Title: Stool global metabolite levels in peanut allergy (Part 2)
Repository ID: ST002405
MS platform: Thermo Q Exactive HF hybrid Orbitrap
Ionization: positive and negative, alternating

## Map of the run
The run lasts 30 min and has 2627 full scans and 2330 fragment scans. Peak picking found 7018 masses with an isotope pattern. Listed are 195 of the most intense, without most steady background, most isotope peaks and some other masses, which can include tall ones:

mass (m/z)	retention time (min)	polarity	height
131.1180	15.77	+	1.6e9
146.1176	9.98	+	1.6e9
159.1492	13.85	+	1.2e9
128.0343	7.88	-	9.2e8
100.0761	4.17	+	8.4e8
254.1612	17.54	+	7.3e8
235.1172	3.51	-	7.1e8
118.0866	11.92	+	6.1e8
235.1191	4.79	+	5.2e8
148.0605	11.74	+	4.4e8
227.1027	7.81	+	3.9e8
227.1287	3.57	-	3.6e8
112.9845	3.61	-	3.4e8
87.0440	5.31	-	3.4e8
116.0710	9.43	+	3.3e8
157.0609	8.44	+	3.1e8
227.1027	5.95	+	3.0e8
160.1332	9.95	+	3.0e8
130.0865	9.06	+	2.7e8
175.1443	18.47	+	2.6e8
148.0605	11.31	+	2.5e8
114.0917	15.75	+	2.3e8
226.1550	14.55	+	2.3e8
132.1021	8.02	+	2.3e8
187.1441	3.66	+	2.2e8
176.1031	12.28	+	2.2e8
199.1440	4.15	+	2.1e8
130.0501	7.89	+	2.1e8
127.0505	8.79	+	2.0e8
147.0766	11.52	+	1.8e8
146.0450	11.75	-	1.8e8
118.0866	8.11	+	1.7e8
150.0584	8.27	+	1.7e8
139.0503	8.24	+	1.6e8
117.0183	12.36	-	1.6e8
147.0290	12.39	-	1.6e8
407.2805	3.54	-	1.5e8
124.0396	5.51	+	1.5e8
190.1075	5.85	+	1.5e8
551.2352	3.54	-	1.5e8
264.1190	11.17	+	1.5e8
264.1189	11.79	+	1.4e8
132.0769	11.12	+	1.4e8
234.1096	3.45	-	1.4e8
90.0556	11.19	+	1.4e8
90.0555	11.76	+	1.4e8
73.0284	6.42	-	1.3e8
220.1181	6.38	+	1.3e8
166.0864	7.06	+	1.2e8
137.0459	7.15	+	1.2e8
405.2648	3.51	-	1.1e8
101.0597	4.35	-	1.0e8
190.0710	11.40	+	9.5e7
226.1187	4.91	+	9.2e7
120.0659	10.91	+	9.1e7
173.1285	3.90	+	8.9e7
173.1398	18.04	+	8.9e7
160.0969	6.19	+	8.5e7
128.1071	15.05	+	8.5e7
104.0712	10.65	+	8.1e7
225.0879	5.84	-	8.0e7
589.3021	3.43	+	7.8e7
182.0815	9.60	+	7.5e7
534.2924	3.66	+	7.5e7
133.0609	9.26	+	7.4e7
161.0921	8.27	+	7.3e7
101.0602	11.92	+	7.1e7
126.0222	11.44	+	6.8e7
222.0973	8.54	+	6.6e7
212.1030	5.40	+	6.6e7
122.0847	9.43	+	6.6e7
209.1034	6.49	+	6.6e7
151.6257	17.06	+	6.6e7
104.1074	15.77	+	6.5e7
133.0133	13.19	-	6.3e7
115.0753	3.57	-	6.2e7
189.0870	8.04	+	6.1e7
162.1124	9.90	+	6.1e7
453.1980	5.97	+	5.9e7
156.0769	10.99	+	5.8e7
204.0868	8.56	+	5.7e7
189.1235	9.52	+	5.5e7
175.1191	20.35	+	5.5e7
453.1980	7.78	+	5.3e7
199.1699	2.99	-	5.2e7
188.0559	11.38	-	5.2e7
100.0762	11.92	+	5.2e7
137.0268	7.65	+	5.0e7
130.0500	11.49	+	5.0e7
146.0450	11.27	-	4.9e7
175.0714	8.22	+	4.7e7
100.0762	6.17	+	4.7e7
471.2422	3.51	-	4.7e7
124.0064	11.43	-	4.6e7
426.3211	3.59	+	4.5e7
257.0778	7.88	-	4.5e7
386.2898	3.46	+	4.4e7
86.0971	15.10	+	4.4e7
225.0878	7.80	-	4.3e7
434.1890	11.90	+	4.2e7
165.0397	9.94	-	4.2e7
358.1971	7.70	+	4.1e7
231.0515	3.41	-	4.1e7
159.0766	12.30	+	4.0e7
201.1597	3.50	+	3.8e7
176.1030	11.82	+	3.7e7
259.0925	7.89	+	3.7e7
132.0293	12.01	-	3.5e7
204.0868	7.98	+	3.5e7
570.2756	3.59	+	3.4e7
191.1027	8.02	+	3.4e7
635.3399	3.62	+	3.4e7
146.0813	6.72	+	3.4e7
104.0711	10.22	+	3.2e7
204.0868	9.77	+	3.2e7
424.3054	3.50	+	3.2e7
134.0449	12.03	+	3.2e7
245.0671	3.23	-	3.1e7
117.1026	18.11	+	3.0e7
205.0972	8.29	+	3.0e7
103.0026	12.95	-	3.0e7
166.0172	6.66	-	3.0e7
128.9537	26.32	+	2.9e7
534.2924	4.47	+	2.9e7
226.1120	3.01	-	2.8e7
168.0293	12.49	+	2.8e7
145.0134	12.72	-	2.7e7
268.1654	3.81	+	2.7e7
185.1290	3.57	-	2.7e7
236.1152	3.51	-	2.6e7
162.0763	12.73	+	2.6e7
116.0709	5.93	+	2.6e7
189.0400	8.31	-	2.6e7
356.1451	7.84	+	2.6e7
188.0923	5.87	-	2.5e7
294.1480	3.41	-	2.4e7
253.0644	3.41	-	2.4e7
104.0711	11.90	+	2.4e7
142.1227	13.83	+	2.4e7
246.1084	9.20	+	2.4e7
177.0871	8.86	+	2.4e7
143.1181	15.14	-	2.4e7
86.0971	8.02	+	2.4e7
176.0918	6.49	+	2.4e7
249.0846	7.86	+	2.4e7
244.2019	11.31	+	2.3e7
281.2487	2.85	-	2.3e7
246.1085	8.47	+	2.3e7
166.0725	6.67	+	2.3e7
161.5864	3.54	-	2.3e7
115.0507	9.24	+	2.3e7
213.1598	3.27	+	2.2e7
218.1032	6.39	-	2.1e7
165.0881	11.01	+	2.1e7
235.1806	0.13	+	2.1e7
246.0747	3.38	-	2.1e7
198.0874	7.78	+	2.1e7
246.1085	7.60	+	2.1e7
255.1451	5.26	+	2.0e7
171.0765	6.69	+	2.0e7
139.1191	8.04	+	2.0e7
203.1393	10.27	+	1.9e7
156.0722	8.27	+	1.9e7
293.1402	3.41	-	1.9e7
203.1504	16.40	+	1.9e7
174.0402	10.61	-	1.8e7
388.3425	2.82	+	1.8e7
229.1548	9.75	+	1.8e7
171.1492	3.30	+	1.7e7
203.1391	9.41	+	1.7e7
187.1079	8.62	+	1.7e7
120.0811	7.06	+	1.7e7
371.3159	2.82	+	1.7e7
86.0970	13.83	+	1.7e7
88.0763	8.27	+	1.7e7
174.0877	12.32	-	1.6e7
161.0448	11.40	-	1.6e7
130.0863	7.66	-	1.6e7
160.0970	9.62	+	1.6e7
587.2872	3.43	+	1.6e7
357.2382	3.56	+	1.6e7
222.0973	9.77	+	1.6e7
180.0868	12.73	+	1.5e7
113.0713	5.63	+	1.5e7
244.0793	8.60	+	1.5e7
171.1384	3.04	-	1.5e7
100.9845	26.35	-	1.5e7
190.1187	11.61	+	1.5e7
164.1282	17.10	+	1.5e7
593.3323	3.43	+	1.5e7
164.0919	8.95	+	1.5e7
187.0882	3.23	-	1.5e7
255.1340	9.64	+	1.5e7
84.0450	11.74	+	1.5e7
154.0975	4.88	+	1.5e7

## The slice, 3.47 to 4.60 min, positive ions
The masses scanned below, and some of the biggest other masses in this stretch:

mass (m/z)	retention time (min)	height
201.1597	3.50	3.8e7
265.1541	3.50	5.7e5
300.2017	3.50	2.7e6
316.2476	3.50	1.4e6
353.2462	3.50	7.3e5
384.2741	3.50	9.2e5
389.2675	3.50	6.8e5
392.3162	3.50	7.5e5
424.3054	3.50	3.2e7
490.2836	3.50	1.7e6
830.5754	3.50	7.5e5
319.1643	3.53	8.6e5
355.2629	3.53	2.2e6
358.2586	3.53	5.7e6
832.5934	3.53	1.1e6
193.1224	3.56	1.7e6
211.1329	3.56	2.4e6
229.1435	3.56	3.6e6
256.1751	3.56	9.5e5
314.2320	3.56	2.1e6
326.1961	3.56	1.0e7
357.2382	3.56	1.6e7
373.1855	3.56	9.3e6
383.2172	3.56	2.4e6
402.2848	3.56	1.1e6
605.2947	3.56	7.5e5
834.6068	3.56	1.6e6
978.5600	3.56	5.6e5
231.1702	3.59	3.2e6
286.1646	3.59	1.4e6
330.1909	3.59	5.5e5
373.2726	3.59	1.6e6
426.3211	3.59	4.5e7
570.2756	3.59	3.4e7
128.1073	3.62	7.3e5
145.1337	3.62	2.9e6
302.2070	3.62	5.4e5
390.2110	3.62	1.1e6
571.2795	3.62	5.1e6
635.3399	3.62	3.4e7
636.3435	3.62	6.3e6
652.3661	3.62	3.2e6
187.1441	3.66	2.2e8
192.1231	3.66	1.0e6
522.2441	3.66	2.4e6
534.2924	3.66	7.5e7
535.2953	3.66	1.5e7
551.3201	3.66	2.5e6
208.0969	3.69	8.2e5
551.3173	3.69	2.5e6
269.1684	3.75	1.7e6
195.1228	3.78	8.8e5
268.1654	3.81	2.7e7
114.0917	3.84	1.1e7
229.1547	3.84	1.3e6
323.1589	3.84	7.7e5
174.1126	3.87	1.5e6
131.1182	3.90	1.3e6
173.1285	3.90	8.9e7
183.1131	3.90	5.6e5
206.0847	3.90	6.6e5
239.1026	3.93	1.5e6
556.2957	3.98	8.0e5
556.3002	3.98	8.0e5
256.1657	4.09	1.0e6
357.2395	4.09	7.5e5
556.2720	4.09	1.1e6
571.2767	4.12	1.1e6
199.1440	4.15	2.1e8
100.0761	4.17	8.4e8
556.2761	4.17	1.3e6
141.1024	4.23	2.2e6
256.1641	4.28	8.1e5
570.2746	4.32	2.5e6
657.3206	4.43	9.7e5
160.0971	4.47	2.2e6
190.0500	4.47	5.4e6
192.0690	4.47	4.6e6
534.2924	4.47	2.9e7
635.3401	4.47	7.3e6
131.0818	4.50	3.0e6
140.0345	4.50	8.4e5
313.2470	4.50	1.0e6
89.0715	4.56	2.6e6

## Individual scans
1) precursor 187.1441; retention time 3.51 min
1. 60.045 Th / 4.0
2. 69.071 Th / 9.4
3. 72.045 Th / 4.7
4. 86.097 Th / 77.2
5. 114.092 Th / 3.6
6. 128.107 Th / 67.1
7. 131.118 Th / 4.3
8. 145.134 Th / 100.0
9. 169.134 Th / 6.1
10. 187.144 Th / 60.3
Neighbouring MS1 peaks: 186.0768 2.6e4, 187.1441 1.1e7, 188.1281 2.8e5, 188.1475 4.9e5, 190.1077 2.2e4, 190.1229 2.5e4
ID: N-(5-acetamidopentyl)acetamide, C9H18N2O2, [M+H]+, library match (level 2). SMILES CC(=O)NCCCCCNC(C)=O Stereochemistry is not determined. (Carboxylic acids and derivatives).
Assigned peaks:
  60.045 C2H6NO+ (loss of C7H13NO)
  69.071 C5H9+ (loss of C4H10N2O2)
  72.045 C3H6NO+ (loss of C6H13NO)
  86.097 C5H12N+ (loss of C4H7NO2)
  114.092 C6H12NO+ (loss of C3H7NO)
  128.107 C7H14NO+ (loss of C2H5NO)
  131.118 C6H15N2O+ (loss of C3H4O)
  145.134 C7H17N2O+ (loss of C2H2O)
  169.134 C9H17N2O+ (loss of H2O)
  187.144 C9H19N2O2+ (precursor)

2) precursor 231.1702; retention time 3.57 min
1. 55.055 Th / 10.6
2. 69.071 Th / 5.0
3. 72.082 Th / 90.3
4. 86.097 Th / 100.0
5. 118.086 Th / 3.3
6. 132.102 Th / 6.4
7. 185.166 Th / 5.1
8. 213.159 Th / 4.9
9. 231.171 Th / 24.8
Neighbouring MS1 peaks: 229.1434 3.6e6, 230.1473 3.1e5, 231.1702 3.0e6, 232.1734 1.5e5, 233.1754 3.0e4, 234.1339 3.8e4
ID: Level 3: C11H22N2O3 | [M+H]+ | ValylIsoleucine or isomer | NC(C(=O)NC(C(=O)O)C(C)CC)C(C)C The spectrum does not separate it from Leucylvaline (CC(C)CC(N)C(=O)NC(C(=O)O)C(C)C).
Assigned peaks:
  55.055 C4H7+ (loss of C7H16N2O3)
  72.082 C4H10N+ (loss of C7H13NO3)
  86.097 C5H12N+ (loss of C6H11NO3)
  132.102 C6H14NO2+ (loss of C5H9NO)
  185.166 C10H21N2O+ (loss of CH2O2)
  231.171 C11H23N2O3+ (precursor)

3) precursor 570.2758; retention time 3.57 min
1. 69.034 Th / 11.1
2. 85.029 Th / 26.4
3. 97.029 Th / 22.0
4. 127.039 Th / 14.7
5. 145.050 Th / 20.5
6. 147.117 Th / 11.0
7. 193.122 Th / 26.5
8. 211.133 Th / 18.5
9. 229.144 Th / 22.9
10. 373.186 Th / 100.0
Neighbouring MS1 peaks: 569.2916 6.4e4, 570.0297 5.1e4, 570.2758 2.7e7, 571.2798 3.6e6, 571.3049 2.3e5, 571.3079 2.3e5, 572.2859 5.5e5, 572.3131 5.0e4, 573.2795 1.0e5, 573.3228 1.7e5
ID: C24H44NO14+; most likely C24H40O14 as [M+NH4]+. No structure assigned.
Assigned peaks:
  69.034 C4H5O+
  85.029 C4H5O2+
  97.029 C5H5O2+
  127.039 C6H7O3+
  145.050 C6H9O4+
  147.117 C11H15+
  193.122 C12H17O2+
  211.133 C12H19O3+
  229.144 C12H21O4+
  373.186 C18H29O8+ (loss of C6H15NO6)

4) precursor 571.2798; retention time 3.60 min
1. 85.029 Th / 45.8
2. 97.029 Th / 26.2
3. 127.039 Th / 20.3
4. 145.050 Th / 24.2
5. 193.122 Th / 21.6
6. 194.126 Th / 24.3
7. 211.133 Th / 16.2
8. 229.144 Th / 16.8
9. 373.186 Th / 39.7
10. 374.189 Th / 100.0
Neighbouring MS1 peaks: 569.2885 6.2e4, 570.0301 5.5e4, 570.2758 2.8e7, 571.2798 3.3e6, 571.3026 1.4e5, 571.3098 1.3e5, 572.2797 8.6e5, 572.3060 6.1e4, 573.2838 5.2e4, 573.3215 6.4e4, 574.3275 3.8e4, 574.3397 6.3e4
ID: C24H44NO14+; most likely C24H40O14 as [M+NH4]+. No structure assigned. The selected precursor is its M+1 isotope peak.

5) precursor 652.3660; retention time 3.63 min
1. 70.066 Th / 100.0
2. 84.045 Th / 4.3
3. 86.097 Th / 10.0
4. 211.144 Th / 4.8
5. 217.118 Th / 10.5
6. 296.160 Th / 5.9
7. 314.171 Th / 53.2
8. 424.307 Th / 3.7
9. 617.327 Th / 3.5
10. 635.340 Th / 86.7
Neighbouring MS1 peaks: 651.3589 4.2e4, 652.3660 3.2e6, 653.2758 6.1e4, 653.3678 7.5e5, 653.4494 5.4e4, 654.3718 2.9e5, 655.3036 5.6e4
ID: C30H50N7O9+; most likely C30H46N6O9 as [M+NH4]+. No structure assigned. Class: Polypeptides.
Assigned peaks:
  70.066 C4H8N+
  84.045 C4H6NO+
  86.097 C5H12N+
  211.144 C11H19N2O2+
  217.118 C9H17N2O4+
  296.160 C14H22N3O4+
  314.171 C14H24N3O5+
  635.340 C30H47N6O9+ (loss of NH3)
Candidates for C30H46N6O9 [M+NH4]+, with the chance of each:
  0.07 CC(C)CC(NC(=O)C1CCCN1C(=O)C1CCC(=O)N1)C(=O)N1CCCC1C(=O)N1CCCC1C(=O)NC(C(=O)O)C(C)O (in silico)
  0.03 CCC(C)C(NC(=O)C1CCCN1C(=O)C1CCC(=O)N1)C(=O)N1CCCC1C(=O)N1CCCC1C(=O)NC(C(=O)O)C(C)O (in silico)
  0.90 none of these

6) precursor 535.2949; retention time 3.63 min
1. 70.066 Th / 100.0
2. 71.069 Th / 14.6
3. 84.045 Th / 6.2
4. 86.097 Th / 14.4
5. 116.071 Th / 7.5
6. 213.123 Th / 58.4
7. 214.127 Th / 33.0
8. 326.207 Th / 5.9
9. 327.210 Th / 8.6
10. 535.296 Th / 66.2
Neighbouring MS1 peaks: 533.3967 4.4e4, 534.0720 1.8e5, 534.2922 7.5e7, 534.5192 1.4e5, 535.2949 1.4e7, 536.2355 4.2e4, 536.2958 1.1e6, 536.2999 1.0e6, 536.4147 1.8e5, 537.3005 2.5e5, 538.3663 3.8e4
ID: C26H40N5O7+; most likely C26H39N5O7 as [M+H]+. No structure assigned. The selected precursor is its M+1 isotope peak.

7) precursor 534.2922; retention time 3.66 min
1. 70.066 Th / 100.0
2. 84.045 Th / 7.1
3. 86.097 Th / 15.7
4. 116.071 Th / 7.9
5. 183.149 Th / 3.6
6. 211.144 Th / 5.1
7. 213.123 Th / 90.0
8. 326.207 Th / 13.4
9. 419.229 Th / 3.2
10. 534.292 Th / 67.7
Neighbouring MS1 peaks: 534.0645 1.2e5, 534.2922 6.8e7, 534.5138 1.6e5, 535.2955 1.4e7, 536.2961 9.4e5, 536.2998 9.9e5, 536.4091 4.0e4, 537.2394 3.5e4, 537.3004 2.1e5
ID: C26H40N5O7+; most likely C26H39N5O7 as [M+H]+. No structure assigned.
Assigned peaks:
  70.066 C4H8N+
  84.045 C4H6NO+
  86.097 C5H12N+
  116.071 C5H10NO2+
  211.144 C11H19N2O2+
  213.123 C10H17N2O3+
  326.207 C16H28N3O4+
  534.292 C26H40N5O7+ (precursor)

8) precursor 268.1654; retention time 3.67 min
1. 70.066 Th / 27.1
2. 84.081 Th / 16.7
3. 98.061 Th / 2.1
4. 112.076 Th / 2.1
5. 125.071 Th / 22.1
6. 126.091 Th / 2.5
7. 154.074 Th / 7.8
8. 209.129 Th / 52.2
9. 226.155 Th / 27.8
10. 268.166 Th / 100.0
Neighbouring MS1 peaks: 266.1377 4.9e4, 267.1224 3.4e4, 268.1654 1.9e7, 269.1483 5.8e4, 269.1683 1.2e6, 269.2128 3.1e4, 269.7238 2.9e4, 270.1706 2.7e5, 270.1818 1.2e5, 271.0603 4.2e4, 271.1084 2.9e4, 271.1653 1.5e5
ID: C13H22N3O3+; most likely C13H21N3O3 as [M+H]+. No structure assigned. Class: Carboxylic acids and derivatives.
Assigned peaks:
  70.066 C4H8N+ (loss of C9H14N2O3)
  84.081 C5H10N+ (loss of C8H12N2O3)
  98.061 C5H8NO+ (loss of C8H14N2O2)
  112.076 C6H10NO+ (loss of C7H12N2O2)
  125.071 C6H9N2O+ (loss of C7H13NO2)
  126.091 C7H12NO+ (loss of C6H10N2O2)
  154.074 C7H10N2O2+•
  209.129 C11H17N2O2+ (loss of C2H5NO)
  226.155 C11H20N3O2+ (loss of C2H2O)
  268.166 C13H22N3O3+ (precursor)
Candidates for C13H21N3O3 [M+H]+, with the chance of each:
  0.21 CC(=O)NCCCCC1NC(=O)C2CCCN2C1=O (in silico)
  0.79 none of these

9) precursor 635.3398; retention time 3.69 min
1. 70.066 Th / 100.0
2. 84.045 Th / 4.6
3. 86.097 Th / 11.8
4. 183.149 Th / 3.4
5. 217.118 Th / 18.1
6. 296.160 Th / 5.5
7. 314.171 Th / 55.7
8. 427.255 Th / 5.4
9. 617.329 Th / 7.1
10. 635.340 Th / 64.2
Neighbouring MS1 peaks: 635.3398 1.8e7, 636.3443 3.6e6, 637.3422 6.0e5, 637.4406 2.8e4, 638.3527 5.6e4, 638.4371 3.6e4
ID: Comes out with scan 5, and the two masses fit one molecule, C30H46N6O9, as [M+NH4]+ there and [M+H]+ here. So this ion is probably C30H47N6O9+.
Assigned peaks:
  70.066 C4H8N+
  84.045 C4H6NO+
  86.097 C5H12N+
  217.118 C9H17N2O4+
  296.160 C14H22N3O4+
  314.171 C14H24N3O5+
  427.255 C20H35N4O6+
  617.329 C30H45N6O8+ (loss of H2O)
  635.340 C30H47N6O9+ (precursor)
Candidates for C30H46N6O9 [M+H]+, with the chance of each:
  0.12 CC(C)CC(NC(=O)C1CCCN1C(=O)C1CCC(=O)N1)C(=O)N1CCCC1C(=O)N1CCCC1C(=O)NC(C(=O)O)C(C)O (in silico)
  0.88 none of these

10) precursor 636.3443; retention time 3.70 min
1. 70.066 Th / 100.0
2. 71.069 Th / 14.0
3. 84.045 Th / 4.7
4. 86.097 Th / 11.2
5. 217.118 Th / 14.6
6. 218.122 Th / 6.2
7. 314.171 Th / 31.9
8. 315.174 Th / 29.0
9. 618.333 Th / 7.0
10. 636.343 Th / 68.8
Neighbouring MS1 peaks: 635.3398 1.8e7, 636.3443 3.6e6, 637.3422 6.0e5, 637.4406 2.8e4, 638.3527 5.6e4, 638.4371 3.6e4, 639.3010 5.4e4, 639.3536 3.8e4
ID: C30H47N6O9+; most likely C30H46N6O9 as [M+H]+. No structure assigned. The selected precursor is its M+1 isotope peak.

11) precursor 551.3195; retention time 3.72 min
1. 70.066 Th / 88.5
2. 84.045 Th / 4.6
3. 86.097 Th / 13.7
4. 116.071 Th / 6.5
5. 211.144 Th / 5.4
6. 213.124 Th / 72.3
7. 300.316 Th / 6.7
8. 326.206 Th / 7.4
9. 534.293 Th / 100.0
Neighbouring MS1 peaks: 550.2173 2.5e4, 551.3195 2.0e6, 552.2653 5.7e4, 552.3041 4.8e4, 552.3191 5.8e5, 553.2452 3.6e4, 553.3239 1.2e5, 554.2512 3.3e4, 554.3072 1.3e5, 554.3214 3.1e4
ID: Appears at about the same time as scan 7, and the two masses fit one molecule, C26H39N5O7, as [M+H]+ there and [M+NH4]+ here. So this ion is probably C26H43N6O7+.
Assigned peaks:
  70.066 C4H8N+
  84.045 C4H6NO+
  86.097 C5H12N+
  116.071 C5H10NO2+
  211.144 C11H19N2O2+
  213.124 C10H17N2O3+
  534.293 C26H40N5O7+ (loss of NH3)

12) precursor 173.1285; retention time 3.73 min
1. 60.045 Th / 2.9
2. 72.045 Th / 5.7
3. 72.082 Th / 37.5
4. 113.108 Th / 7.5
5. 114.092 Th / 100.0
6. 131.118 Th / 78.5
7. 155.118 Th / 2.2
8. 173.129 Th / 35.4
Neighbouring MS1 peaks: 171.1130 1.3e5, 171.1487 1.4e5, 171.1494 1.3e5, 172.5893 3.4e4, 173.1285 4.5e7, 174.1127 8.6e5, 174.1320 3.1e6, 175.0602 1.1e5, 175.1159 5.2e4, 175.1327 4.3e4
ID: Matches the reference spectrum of N-(4-acetamidobutyl)acetamide. Formula C8H16N2O2, ion [M+H]+, structure CC(=O)NCCCCNC(C)=O.
Assigned peaks:
  72.045 C3H6NO+ (loss of C5H11NO)
  72.082 C4H10N+ (loss of C4H7NO2)
  113.108 C6H13N2+ (loss of C2H4O2)
  114.092 C6H12NO+ (loss of C2H5NO)
  131.118 C6H15N2O+ (loss of C2H2O)
  155.118 C8H15N2O+ (loss of H2O)
  173.129 C8H17N2O2+ (precursor)

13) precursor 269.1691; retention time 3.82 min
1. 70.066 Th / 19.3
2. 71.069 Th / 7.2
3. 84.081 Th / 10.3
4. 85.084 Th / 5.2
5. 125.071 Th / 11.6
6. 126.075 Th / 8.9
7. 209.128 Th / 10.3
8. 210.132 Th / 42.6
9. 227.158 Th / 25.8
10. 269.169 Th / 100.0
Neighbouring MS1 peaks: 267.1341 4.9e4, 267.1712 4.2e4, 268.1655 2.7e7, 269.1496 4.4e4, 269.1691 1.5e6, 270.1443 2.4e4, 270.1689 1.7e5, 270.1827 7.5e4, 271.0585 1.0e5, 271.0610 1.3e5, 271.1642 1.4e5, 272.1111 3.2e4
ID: Tentative composition C13H22N3O3+. The selected precursor is its M+1 isotope peak.

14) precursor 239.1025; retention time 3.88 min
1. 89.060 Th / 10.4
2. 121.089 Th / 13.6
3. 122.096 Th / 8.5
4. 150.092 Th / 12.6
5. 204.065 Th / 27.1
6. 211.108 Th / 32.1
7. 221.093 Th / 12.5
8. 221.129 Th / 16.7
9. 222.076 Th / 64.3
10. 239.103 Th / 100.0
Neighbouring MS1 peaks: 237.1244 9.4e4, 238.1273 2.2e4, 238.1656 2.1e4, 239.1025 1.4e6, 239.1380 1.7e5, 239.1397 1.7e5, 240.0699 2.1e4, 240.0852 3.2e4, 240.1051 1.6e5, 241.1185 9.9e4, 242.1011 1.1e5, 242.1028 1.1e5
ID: The ion is C11H15N2O4+.
Assigned peaks:
  89.060 C4H9O2+ (loss of C7H6N2O2)
  121.089 C8H11N+•
  122.096 C8H12N+ (loss of C3H3NO4)
  150.092 C9H12NO+ (loss of C2H3NO3)
  204.065 C11H10NO3+ (loss of H2O + NH3)
  211.108 C10H15N2O3+ (loss of CO)
  221.093 C11H13N2O3+ (loss of H2O)
  222.076 C11H12NO4+ (loss of NH3)
  239.103 C11H15N2O4+ (precursor)

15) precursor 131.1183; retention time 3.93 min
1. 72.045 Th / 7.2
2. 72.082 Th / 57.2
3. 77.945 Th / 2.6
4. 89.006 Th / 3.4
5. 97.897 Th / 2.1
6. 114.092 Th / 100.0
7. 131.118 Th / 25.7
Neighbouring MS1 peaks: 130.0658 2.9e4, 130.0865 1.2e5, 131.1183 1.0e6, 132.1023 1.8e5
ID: This mass peaks at the same time as that of scan 12, whose fragments include this mass, so it may be a piece formed before the scan. Without that clue: C6H15N2O+; most likely C6H14N2O as [M+H]+. No structure assigned. Class: Carboximidic acids and derivatives.
Assigned peaks:
  72.045 C3H6NO+ (loss of C3H9N)
  72.082 C4H10N+ (loss of C2H5NO)
  114.092 C6H12NO+ (loss of NH3)
  131.118 C6H15N2O+ (precursor)
Candidates for C6H14N2O [M+H]+, with the chance of each:
  0.49 N-acetylputrescine, CC(=O)NCCCCN
  0.51 none of these

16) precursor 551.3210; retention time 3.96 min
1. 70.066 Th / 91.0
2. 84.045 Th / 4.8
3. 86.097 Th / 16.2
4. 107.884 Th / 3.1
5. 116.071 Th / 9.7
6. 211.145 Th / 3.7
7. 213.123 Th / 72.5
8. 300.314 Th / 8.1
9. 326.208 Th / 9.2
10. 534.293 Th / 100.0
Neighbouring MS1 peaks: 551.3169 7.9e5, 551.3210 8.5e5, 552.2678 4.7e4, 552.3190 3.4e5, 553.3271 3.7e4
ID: This mass peaks at the same time as that of scan 7, and together they fit one molecule, C26H39N5O7, as [M+H]+ there and [M+NH4]+ here. That would make the ion C26H43N6O7+.
Assigned peaks:
  70.066 C4H8N+
  84.045 C4H6NO+
  86.097 C5H12N+
  116.071 C5H10NO2+
  213.123 C10H17N2O3+
  300.314 C16H38N5+
  326.208 C16H28N3O4+
  534.293 C26H40N5O7+ (loss of NH3)

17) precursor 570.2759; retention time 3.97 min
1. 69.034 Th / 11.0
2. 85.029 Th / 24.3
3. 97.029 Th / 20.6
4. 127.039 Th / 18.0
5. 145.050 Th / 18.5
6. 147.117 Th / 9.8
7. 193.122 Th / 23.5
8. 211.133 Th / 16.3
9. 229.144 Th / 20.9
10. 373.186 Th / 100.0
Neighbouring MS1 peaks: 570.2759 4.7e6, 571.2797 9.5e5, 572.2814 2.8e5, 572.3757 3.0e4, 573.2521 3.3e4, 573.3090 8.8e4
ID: C24H44NO14+; most likely C24H40O14 as [M+NH4]+. No structure assigned.
Assigned peaks:
  69.034 C4H5O+
  85.029 C4H5O2+
  97.029 C5H5O2+
  127.039 C6H7O3+
  145.050 C6H9O4+
  147.117 C11H15+
  193.122 C12H17O2+
  211.133 C12H19O3+
  229.144 C12H21O4+
  373.186 C18H29O8+ (loss of C6H15NO6)

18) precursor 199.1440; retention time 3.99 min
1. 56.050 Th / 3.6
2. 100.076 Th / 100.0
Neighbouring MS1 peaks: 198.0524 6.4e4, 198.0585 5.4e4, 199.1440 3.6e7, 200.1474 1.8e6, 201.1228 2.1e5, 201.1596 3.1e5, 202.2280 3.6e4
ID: The ion is C10H19N2O2+.
Assigned peaks:
  100.076 C5H10NO+ (loss of C5H9NO)

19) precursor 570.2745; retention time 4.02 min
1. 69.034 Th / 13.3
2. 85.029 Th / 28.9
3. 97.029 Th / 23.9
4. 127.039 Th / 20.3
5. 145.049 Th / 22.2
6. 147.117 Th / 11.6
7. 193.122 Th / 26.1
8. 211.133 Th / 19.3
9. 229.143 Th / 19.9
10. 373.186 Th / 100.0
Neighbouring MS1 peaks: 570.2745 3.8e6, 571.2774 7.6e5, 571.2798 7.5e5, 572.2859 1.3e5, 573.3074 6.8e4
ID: C24H44NO14+; most likely C24H40O14 as [M+NH4]+. No structure assigned.
Assigned peaks:
  69.034 C4H5O+
  85.029 C4H5O2+
  97.029 C5H5O2+
  127.039 C6H7O3+
  145.049 C6H9O4+
  147.117 C11H15+
  193.122 C12H17O2+
  211.133 C12H19O3+
  229.143 C12H21O4+
  373.186 C18H29O8+ (loss of C6H15NO6)

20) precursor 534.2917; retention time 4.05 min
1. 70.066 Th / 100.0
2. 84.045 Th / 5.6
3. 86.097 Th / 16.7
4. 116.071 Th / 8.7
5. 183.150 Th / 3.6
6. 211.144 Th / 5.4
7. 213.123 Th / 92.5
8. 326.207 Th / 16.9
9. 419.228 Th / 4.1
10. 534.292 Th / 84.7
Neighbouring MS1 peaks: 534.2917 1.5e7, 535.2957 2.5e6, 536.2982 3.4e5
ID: C26H40N5O7+; most likely C26H39N5O7 as [M+H]+. No structure assigned.
Assigned peaks:
  70.066 C4H8N+
  84.045 C4H6NO+
  86.097 C5H12N+
  116.071 C5H10NO2+
  211.144 C11H19N2O2+
  213.123 C10H17N2O3+
  326.207 C16H28N3O4+
  419.228 C21H31N4O5+ (loss of C5H9NO2)
  534.292 C26H40N5O7+ (precursor)

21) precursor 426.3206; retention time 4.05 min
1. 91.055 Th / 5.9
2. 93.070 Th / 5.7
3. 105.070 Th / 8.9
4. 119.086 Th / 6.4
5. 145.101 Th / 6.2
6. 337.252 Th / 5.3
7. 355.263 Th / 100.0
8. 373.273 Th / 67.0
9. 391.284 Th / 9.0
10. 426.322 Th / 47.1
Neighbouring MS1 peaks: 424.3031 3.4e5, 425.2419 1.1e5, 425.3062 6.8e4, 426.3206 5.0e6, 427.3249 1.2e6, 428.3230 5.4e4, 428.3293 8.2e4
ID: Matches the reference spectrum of cholic acid. Formula C24H40O5, ion [M+NH4]+, structure CC(CCC(=O)O)C1CCC2C3C(O)CC4CC(O)CCC4(C)C3CC(O)C12C. Stereochemistry is not determined.
Assigned peaks:
  91.055 C7H7+
  93.070 C7H9+
  105.070 C8H9+
  119.086 C9H11+
  145.101 C11H13+
  337.252 C24H33O+
  355.263 C24H35O2+
  373.273 C24H37O3+ (loss of 2 H2O + NH3)
  426.322 C24H44NO5+ (precursor)

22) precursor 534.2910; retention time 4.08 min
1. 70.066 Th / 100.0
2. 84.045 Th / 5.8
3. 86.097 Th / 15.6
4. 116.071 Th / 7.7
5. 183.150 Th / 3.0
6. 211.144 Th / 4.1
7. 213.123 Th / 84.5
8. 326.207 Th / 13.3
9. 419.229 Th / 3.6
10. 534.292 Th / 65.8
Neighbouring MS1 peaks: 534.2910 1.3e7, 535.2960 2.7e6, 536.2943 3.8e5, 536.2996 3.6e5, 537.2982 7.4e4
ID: C26H40N5O7+; most likely C26H39N5O7 as [M+H]+. No structure assigned.
Assigned peaks:
  70.066 C4H8N+
  84.045 C4H6NO+
  86.097 C5H12N+
  116.071 C5H10NO2+
  211.144 C11H19N2O2+
  213.123 C10H17N2O3+
  326.207 C16H28N3O4+
  534.292 C26H40N5O7+ (precursor)

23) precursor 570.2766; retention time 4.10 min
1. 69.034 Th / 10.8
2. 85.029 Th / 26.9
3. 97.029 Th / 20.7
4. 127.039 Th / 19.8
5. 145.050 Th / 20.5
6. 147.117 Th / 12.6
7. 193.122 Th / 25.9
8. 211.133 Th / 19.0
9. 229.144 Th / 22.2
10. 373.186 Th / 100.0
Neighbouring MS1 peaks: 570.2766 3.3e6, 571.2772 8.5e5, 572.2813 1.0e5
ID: C24H44NO14+; most likely C24H40O14 as [M+NH4]+. No structure assigned.
Assigned peaks:
  69.034 C4H5O+
  85.029 C4H5O2+
  97.029 C5H5O2+
  127.039 C6H7O3+
  145.050 C6H9O4+
  147.117 C11H15+
  193.122 C12H17O2+
  211.133 C12H19O3+
  229.144 C12H21O4+
  373.186 C18H29O8+ (loss of C6H15NO6)

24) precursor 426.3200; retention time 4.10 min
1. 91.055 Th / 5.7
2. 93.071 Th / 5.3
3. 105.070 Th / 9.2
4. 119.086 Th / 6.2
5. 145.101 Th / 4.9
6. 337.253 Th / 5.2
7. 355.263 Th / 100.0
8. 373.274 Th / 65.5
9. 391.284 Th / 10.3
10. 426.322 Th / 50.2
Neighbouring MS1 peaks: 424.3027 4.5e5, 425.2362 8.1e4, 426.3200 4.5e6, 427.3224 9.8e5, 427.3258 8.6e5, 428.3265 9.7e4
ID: [M+NH4]+, C24H40O5, CC(CCC(=O)O)C1CCC2C3C(O)CC4CC(O)CCC4(C)C3CC(O)C12C, cholic acid [level 2]. (Steroids and steroid derivatives).
Assigned peaks:
  91.055 C7H7+
  93.071 C7H9+
  105.070 C8H9+
  119.086 C9H11+
  145.101 C11H13+
  337.253 C24H33O+
  355.263 C24H35O2+
  373.274 C24H37O3+ (loss of 2 H2O + NH3)
  426.322 C24H44NO5+ (precursor)

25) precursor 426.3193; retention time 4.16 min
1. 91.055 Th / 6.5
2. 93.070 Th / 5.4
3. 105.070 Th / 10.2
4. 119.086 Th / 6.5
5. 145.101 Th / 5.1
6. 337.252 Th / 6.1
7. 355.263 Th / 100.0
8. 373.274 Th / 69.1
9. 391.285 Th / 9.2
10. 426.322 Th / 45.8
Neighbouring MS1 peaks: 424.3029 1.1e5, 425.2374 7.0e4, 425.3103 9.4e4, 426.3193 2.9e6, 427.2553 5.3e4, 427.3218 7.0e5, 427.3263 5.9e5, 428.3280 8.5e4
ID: C24H40O5, seen as [M+NH4]+. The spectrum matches cholic acid, CC(CCC(=O)O)C1CCC2C3C(O)CC4CC(O)CCC4(C)C3CC(O)C12C (MSI level 2). Isomers are not excluded. Class: Lipids and lipid-like molecules > Steroids and steroid derivatives.
Assigned peaks:
  91.055 C7H7+
  93.070 C7H9+
  105.070 C8H9+
  119.086 C9H11+
  145.101 C11H13+
  337.252 C24H33O+
  355.263 C24H35O2+
  373.274 C24H37O3+ (loss of 2 H2O + NH3)
  426.322 C24H44NO5+ (precursor)

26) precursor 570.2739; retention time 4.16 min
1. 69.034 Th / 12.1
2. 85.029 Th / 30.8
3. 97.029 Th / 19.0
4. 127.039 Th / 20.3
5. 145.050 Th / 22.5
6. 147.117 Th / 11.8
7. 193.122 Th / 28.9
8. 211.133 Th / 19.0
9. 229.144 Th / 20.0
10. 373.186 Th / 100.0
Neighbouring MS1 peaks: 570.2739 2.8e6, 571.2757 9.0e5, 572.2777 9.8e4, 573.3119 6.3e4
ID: C24H44NO14+; most likely C24H40O14 as [M+NH4]+. No structure assigned.
Assigned peaks:
  69.034 C4H5O+
  85.029 C4H5O2+
  97.029 C5H5O2+
  127.039 C6H7O3+
  145.050 C6H9O4+
  147.117 C11H15+
  193.122 C12H17O2+
  211.133 C12H19O3+
  229.144 C12H21O4+
  373.186 C18H29O8+ (loss of C6H15NO6)

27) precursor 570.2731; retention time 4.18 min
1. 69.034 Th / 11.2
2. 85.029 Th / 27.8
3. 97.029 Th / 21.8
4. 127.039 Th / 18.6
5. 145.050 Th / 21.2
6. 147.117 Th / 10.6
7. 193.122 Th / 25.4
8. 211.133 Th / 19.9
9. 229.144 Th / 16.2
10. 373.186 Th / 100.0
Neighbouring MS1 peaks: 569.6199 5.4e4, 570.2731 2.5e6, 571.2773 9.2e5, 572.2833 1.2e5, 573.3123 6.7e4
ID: C24H44NO14+; most likely C24H40O14 as [M+NH4]+. No structure assigned.
Assigned peaks:
  69.034 C4H5O+
  85.029 C4H5O2+
  97.029 C5H5O2+
  127.039 C6H7O3+
  145.050 C6H9O4+
  147.117 C11H15+
  193.122 C12H17O2+
  211.133 C12H19O3+
  229.144 C12H21O4+
  373.186 C18H29O8+ (loss of C6H15NO6)

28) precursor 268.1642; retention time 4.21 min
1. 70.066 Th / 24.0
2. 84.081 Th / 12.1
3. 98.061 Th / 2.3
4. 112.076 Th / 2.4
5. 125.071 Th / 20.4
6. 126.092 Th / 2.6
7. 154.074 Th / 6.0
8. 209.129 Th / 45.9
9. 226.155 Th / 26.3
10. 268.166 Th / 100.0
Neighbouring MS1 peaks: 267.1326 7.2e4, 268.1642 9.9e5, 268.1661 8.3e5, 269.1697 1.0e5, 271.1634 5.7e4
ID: C13H22N3O3+; most likely C13H21N3O3 as [M+H]+. No structure assigned.
Assigned peaks:
  70.066 C4H8N+ (loss of C9H14N2O3)
  84.081 C5H10N+ (loss of C8H12N2O3)
  98.061 C5H8NO+ (loss of C8H14N2O2)
  112.076 C6H10NO+ (loss of C7H12N2O2)
  125.071 C6H9N2O+ (loss of C7H13NO2)
  126.092 C7H12NO+ (loss of C6H10N2O2)
  154.074 C7H10N2O2+•
  209.129 C11H17N2O2+ (loss of C2H5NO)
  226.155 C11H20N3O2+ (loss of C2H2O)
  268.166 C13H22N3O3+ (precursor)
Candidates for C13H21N3O3 [M+H]+, with the chance of each:
  0.21 CC(=O)NCCCCC1NC(=O)C2CCCN2C1=O (in silico)
  0.79 none of these

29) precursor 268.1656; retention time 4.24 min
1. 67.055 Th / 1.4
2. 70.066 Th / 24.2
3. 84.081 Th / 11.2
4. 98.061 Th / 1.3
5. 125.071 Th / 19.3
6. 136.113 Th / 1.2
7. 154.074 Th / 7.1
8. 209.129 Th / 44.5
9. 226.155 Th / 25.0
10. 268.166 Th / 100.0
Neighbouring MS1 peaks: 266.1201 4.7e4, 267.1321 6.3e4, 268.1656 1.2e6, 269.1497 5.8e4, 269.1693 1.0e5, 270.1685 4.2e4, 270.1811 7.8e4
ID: C13H22N3O3+; most likely C13H21N3O3 as [M+H]+. No structure assigned. Class: Carboxylic acids and derivatives.
Assigned peaks:
  70.066 C4H8N+ (loss of C9H14N2O3)
  84.081 C5H10N+ (loss of C8H12N2O3)
  125.071 C6H9N2O+ (loss of C7H13NO2)
  154.074 C7H10N2O2+•
  209.129 C11H17N2O2+ (loss of C2H5NO)
  226.155 C11H20N3O2+ (loss of C2H2O)
  268.166 C13H22N3O3+ (precursor)
Candidates for C13H21N3O3 [M+H]+, with the chance of each:
  0.21 CC(=O)NCCCCC1NC(=O)C2CCCN2C1=O (in silico)
  0.79 none of these

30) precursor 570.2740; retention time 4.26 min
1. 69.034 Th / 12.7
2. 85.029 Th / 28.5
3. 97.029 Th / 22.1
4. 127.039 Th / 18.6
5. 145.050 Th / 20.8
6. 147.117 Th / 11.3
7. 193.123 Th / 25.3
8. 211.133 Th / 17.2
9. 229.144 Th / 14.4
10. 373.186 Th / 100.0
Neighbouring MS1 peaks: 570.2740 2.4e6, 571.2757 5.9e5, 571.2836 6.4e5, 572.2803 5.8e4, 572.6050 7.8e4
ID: C24H44NO14+; most likely C24H40O14 as [M+NH4]+. No structure assigned.
Assigned peaks:
  69.034 C4H5O+
  85.029 C4H5O2+
  97.029 C5H5O2+
  127.039 C6H7O3+
  145.050 C6H9O4+
  147.117 C11H15+
  193.123 C12H17O2+
  211.133 C12H19O3+
  229.144 C12H21O4+
  373.186 C18H29O8+ (loss of C6H15NO6)

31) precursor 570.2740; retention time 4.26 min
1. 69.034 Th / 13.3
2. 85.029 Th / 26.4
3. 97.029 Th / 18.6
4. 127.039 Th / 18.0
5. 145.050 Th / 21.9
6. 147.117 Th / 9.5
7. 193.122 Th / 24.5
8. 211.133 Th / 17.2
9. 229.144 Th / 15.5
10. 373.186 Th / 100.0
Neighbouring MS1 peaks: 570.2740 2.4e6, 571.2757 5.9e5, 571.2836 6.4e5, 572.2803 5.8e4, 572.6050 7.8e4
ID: C24H44NO14+; most likely C24H40O14 as [M+NH4]+. No structure assigned.
Assigned peaks:
  69.034 C4H5O+
  85.029 C4H5O2+
  97.029 C5H5O2+
  127.039 C6H7O3+
  145.050 C6H9O4+
  147.117 C11H15+
  193.122 C12H17O2+
  211.133 C12H19O3+
  229.144 C12H21O4+
  373.186 C18H29O8+ (loss of C6H15NO6)

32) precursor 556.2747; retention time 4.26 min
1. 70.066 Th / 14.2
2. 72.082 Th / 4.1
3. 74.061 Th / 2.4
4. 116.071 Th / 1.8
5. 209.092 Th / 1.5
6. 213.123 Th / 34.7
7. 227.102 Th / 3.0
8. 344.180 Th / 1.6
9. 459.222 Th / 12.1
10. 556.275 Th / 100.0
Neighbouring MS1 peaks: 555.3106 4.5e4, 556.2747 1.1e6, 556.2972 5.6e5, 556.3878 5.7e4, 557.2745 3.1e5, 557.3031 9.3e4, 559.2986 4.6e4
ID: C26H39N5NaO7+; most likely C26H39N5O7 as [M+Na]+. No structure assigned. This ion alone may not settle the call.
Assigned peaks:
  70.066 C4H8N+
  72.082 C4H10N+
  74.061 C3H8NO+
  116.071 C5H10NO2+
  209.092 C10H13N2O3+
  213.123 C10H17N2O3+
  227.102 C10H15N2O4+
  344.180 C13H27N3NaO6+
  459.222 C21H32N4NaO6+ (loss of C5H7NO)
  556.275 C26H39N5NaO7+ (precursor)

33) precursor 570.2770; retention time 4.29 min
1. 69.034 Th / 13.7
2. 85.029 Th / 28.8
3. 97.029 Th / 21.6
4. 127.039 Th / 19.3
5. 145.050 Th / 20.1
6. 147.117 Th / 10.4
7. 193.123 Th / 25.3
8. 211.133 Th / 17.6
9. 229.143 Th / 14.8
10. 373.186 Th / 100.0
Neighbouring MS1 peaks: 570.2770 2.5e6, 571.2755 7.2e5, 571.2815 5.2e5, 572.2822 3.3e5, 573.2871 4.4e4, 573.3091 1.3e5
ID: C24H44NO14+; most likely C24H40O14 as [M+NH4]+. No structure assigned.
Assigned peaks:
  69.034 C4H5O+
  85.029 C4H5O2+
  97.029 C5H5O2+
  127.039 C6H7O3+
  145.050 C6H9O4+
  147.117 C11H15+
  193.123 C12H17O2+
  211.133 C12H19O3+
  229.143 C12H21O4+
  373.186 C18H29O8+ (loss of C6H15NO6)

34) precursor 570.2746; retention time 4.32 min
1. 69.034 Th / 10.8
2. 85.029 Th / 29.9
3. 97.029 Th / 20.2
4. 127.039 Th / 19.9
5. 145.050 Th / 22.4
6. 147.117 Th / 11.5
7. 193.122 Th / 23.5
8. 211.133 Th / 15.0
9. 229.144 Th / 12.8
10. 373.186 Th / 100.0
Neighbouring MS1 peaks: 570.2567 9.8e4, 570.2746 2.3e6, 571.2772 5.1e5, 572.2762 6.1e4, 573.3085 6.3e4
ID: C24H44NO14+; most likely C24H40O14 as [M+NH4]+. No structure assigned.
Assigned peaks:
  69.034 C4H5O+
  85.029 C4H5O2+
  97.029 C5H5O2+
  127.039 C6H7O3+
  145.050 C6H9O4+
  147.117 C11H15+
  193.122 C12H17O2+
  211.133 C12H19O3+
  229.144 C12H21O4+
  373.186 C18H29O8+ (loss of C6H15NO6)

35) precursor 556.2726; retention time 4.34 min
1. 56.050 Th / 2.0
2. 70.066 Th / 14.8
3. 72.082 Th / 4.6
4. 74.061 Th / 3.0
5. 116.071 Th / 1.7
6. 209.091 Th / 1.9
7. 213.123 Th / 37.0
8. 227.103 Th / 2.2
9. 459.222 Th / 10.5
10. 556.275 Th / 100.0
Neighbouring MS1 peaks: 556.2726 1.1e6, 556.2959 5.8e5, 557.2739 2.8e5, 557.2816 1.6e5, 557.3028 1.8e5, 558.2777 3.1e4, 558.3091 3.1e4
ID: C26H39N5NaO7+; most likely C26H39N5O7 as [M+Na]+. No structure assigned. This ion alone may not settle the call.
Assigned peaks:
  56.050 C3H6N+
  70.066 C4H8N+
  72.082 C4H10N+
  74.061 C3H8NO+
  116.071 C5H10NO2+
  213.123 C10H17N2O3+
  459.222 C21H32N4NaO6+ (loss of C5H7NO)
  556.275 C26H39N5NaO7+ (precursor)

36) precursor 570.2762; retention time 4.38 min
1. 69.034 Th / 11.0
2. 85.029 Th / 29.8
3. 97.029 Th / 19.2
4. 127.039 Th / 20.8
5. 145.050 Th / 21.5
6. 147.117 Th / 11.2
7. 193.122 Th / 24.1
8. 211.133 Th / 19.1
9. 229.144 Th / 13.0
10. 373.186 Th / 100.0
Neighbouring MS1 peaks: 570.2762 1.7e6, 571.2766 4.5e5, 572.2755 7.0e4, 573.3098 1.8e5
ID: C24H44NO14+; most likely C24H40O14 as [M+NH4]+. No structure assigned.
Assigned peaks:
  69.034 C4H5O+
  85.029 C4H5O2+
  97.029 C5H5O2+
  127.039 C6H7O3+
  145.050 C6H9O4+
  147.117 C11H15+
  193.122 C12H17O2+
  211.133 C12H19O3+
  229.144 C12H21O4+
  373.186 C18H29O8+ (loss of C6H15NO6)

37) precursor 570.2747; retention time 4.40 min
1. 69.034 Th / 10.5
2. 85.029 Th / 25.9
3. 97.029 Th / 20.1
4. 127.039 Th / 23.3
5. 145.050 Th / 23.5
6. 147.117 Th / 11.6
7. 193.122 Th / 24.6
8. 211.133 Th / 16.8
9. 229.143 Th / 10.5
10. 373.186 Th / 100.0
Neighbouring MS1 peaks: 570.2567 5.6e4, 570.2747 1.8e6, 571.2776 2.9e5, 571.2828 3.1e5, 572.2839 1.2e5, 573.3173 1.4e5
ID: C24H44NO14+; most likely C24H40O14 as [M+NH4]+. No structure assigned.
Assigned peaks:
  69.034 C4H5O+
  85.029 C4H5O2+
  97.029 C5H5O2+
  127.039 C6H7O3+
  145.050 C6H9O4+
  147.117 C11H15+
  193.122 C12H17O2+
  211.133 C12H19O3+
  229.143 C12H21O4+
  373.186 C18H29O8+ (loss of C6H15NO6)

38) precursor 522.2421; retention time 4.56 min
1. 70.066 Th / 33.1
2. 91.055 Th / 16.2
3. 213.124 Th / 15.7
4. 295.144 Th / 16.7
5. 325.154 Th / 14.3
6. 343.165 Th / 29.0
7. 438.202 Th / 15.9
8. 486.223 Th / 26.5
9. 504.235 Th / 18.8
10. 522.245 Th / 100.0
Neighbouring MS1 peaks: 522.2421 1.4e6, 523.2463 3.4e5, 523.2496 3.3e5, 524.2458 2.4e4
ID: C25H36N3O9+; most likely C25H35N3O9 as [M+H]+. No structure assigned. Class: Carboxylic acids and derivatives.
Assigned peaks:
  70.066 C4H8N+
  91.055 C7H7+
  213.124 C10H17N2O3+
  295.144 C18H19N2O2+
  325.154 C19H21N2O3+ (loss of C6H15NO6)
  343.165 C19H23N2O4+ (loss of C6H13NO5)
  438.202 C24H28N3O5+
  486.223 C25H32N3O7+ (loss of 2 H2O)
  504.235 C25H34N3O8+ (loss of H2O)
  522.245 C25H36N3O9+ (precursor)
Candidates for C25H35N3O9 [M+H]+, with the chance of each:
  0.14 O=C(CNC(Cc1ccccc1)C(=O)N1CCCC1C(=O)N1CCCC1C(=O)O)C(O)C(O)C(O)CO (in silico)
  0.04 O=C(O)C1CCCN1C(=O)C1CCCN1C(=O)C(Cc1ccccc1)NCC1(O)OC(CO)C(O)C1O (in silico)
  0.82 none of these

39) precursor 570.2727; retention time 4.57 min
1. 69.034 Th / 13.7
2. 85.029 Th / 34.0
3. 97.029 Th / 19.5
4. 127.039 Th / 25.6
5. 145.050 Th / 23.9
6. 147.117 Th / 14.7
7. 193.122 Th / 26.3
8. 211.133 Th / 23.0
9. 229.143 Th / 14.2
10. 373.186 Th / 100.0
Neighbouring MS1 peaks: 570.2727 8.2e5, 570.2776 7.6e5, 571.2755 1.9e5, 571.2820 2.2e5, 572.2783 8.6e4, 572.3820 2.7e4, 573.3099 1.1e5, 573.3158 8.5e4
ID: C24H44NO14+; most likely C24H40O14 as [M+NH4]+. No structure assigned.
Assigned peaks:
  69.034 C4H5O+
  85.029 C4H5O2+
  97.029 C5H5O2+
  127.039 C6H7O3+
  145.050 C6H9O4+
  147.117 C11H15+
  193.122 C12H17O2+
  211.133 C12H19O3+
  229.143 C12H21O4+
  373.186 C18H29O8+ (loss of C6H15NO6)

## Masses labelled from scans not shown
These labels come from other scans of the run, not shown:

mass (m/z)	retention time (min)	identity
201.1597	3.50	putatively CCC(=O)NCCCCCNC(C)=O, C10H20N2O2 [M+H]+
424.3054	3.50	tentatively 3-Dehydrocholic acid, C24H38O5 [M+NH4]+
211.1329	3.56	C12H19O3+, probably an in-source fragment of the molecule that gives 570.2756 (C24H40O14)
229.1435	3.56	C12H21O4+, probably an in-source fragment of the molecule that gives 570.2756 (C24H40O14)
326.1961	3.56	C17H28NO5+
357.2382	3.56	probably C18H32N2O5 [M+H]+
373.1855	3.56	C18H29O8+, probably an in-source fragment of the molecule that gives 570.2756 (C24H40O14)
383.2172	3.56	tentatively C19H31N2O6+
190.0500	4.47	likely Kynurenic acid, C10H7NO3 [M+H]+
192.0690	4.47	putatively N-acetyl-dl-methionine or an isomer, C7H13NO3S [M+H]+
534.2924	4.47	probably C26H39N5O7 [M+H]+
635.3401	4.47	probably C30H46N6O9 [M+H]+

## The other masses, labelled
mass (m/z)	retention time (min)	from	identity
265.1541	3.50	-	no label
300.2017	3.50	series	likely a PEG-type polymer or detergent, in a series 44.026 Da apart in neutral mass
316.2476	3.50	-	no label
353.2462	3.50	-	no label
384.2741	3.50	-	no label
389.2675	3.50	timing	probably [M+H-H2O]+ of the molecule that gives 424.3054 (tentatively 3-Dehydrocholic acid)
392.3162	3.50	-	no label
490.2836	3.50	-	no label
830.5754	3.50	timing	probably [2M+NH4]+ of the molecule that gives 424.3054 (tentatively 3-Dehydrocholic acid)
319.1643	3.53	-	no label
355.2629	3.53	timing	probably an in-source fragment of the molecule that gives 426.3211 (putatively cholic acid)
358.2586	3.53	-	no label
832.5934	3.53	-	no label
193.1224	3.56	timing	probably an in-source fragment of the molecule that gives 570.2756 (C24H40O14)
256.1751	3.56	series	likely a PEG-type polymer or detergent, in a series 44.026 Da apart in neutral mass
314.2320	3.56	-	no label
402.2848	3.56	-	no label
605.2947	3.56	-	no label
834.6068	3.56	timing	probably [2M+NH4]+ of the molecule that gives 426.3211 (putatively cholic acid)
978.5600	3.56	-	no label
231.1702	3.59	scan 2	tentatively ValylIsoleucine or an isomer, C11H22N2O3 [M+H]+
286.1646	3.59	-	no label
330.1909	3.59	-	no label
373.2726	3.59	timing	probably [M+H-2H2O]+ of the molecule that gives 426.3211 (putatively cholic acid)
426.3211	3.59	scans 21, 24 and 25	putatively cholic acid, C24H40O5 [M+NH4]+
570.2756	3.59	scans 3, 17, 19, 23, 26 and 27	probably C24H40O14 [M+NH4]+
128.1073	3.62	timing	probably an in-source fragment of the molecule that gives 187.1441 (putatively N-(5-acetamidopentyl)acetamide)
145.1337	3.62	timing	probably an in-source fragment of the molecule that gives 187.1441 (putatively N-(5-acetamidopentyl)acetamide)
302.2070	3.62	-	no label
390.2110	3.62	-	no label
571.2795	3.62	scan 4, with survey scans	probably an isotope peak of 570.2756
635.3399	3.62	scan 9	probably C30H46N6O9 [M+H]+
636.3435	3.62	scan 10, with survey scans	probably an isotope peak of 635.3399
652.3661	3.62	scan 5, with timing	probably [M+NH4]+ of the molecule that gives 635.3399 (C30H46N6O9)
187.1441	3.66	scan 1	putatively N-(5-acetamidopentyl)acetamide, C9H18N2O2 [M+H]+
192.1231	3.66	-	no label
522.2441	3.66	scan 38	probably C25H35N3O9 [M+H]+
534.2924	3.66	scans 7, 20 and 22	probably C26H39N5O7 [M+H]+
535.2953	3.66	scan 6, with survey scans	probably an isotope peak of 534.2924
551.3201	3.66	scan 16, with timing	probably [M+NH4]+ of the molecule that gives 534.2924 (C26H39N5O7)
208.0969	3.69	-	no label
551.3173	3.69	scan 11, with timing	probably [M+NH4]+ of the molecule that gives 534.2924 (C26H39N5O7)
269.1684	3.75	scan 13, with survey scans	probably an isotope peak of 268.1654
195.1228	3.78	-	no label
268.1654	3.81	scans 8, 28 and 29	probably C13H21N3O3 [M+H]+
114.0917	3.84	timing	probably an in-source fragment of the molecule that gives 173.1285 (putatively N-(4-acetamidobutyl)acetamide)
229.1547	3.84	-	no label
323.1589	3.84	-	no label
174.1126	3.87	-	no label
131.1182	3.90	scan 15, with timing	C6H15N2O+, probably an in-source fragment of the molecule that gives 173.1285 (putatively N-(4-acetamidobutyl)acetamide)
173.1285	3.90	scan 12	putatively N-(4-acetamidobutyl)acetamide, C8H16N2O2 [M+H]+
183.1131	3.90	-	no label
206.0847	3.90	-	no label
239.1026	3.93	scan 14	C11H15N2O4+
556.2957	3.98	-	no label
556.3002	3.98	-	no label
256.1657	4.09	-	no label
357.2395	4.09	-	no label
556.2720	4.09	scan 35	probably C26H39N5O7 [M+Na]+
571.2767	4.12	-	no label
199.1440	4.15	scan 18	C10H19N2O2+
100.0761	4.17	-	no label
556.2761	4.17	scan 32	probably C26H39N5O7 [M+Na]+
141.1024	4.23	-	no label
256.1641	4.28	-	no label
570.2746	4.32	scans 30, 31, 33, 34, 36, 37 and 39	probably C24H40O14 [M+NH4]+
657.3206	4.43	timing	probably [M+Na]+ of the molecule that gives 635.3401 (C30H46N6O9)
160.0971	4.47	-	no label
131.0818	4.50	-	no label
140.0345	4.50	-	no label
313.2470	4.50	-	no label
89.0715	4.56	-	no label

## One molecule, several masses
- At 3.50 min, 3 masses probably come from one molecule, tentatively 3-Dehydrocholic acid (C24H38O5): 424.3054 [M+NH4]+, 389.2675 [M+H-H2O]+ and 830.5754 [2M+NH4]+.
- At 3.59 min, 4 masses probably come from one molecule, putatively cholic acid (C24H40O5): 426.3211 [M+NH4]+, 373.2726 [M+H-2H2O]+, 834.6068 [2M+NH4]+ and 355.2629 fragment.
- At 3.59 min, 5 masses probably come from one molecule, C24H40O14: 570.2756 [M+NH4]+, 193.1224 fragment, 211.1329 fragment, 229.1435 fragment and 373.1855 fragment.
- At 3.62 min, 2 masses probably come from one molecule, C30H46N6O9: 635.3399 [M+H]+ and 652.3661 [M+NH4]+.
- At 3.66 min, 3 masses probably come from one molecule, putatively N-(5-acetamidopentyl)acetamide (C9H18N2O2): 187.1441 [M+H]+, 128.1073 fragment and 145.1337 fragment.
- At 3.66 min, 3 masses probably come from one molecule, C26H39N5O7: 534.2924 [M+H]+, 551.3173 [M+NH4]+ and 551.3201 [M+NH4]+.
- At 3.90 min, 3 masses probably come from one molecule, putatively N-(4-acetamidobutyl)acetamide (C8H16N2O2): 173.1285 [M+H]+, 114.0917 fragment and 131.1182 fragment.
- At 4.47 min, 2 masses probably come from one molecule, C30H46N6O9: 635.3401 [M+H]+ and 657.3206 [M+Na]+.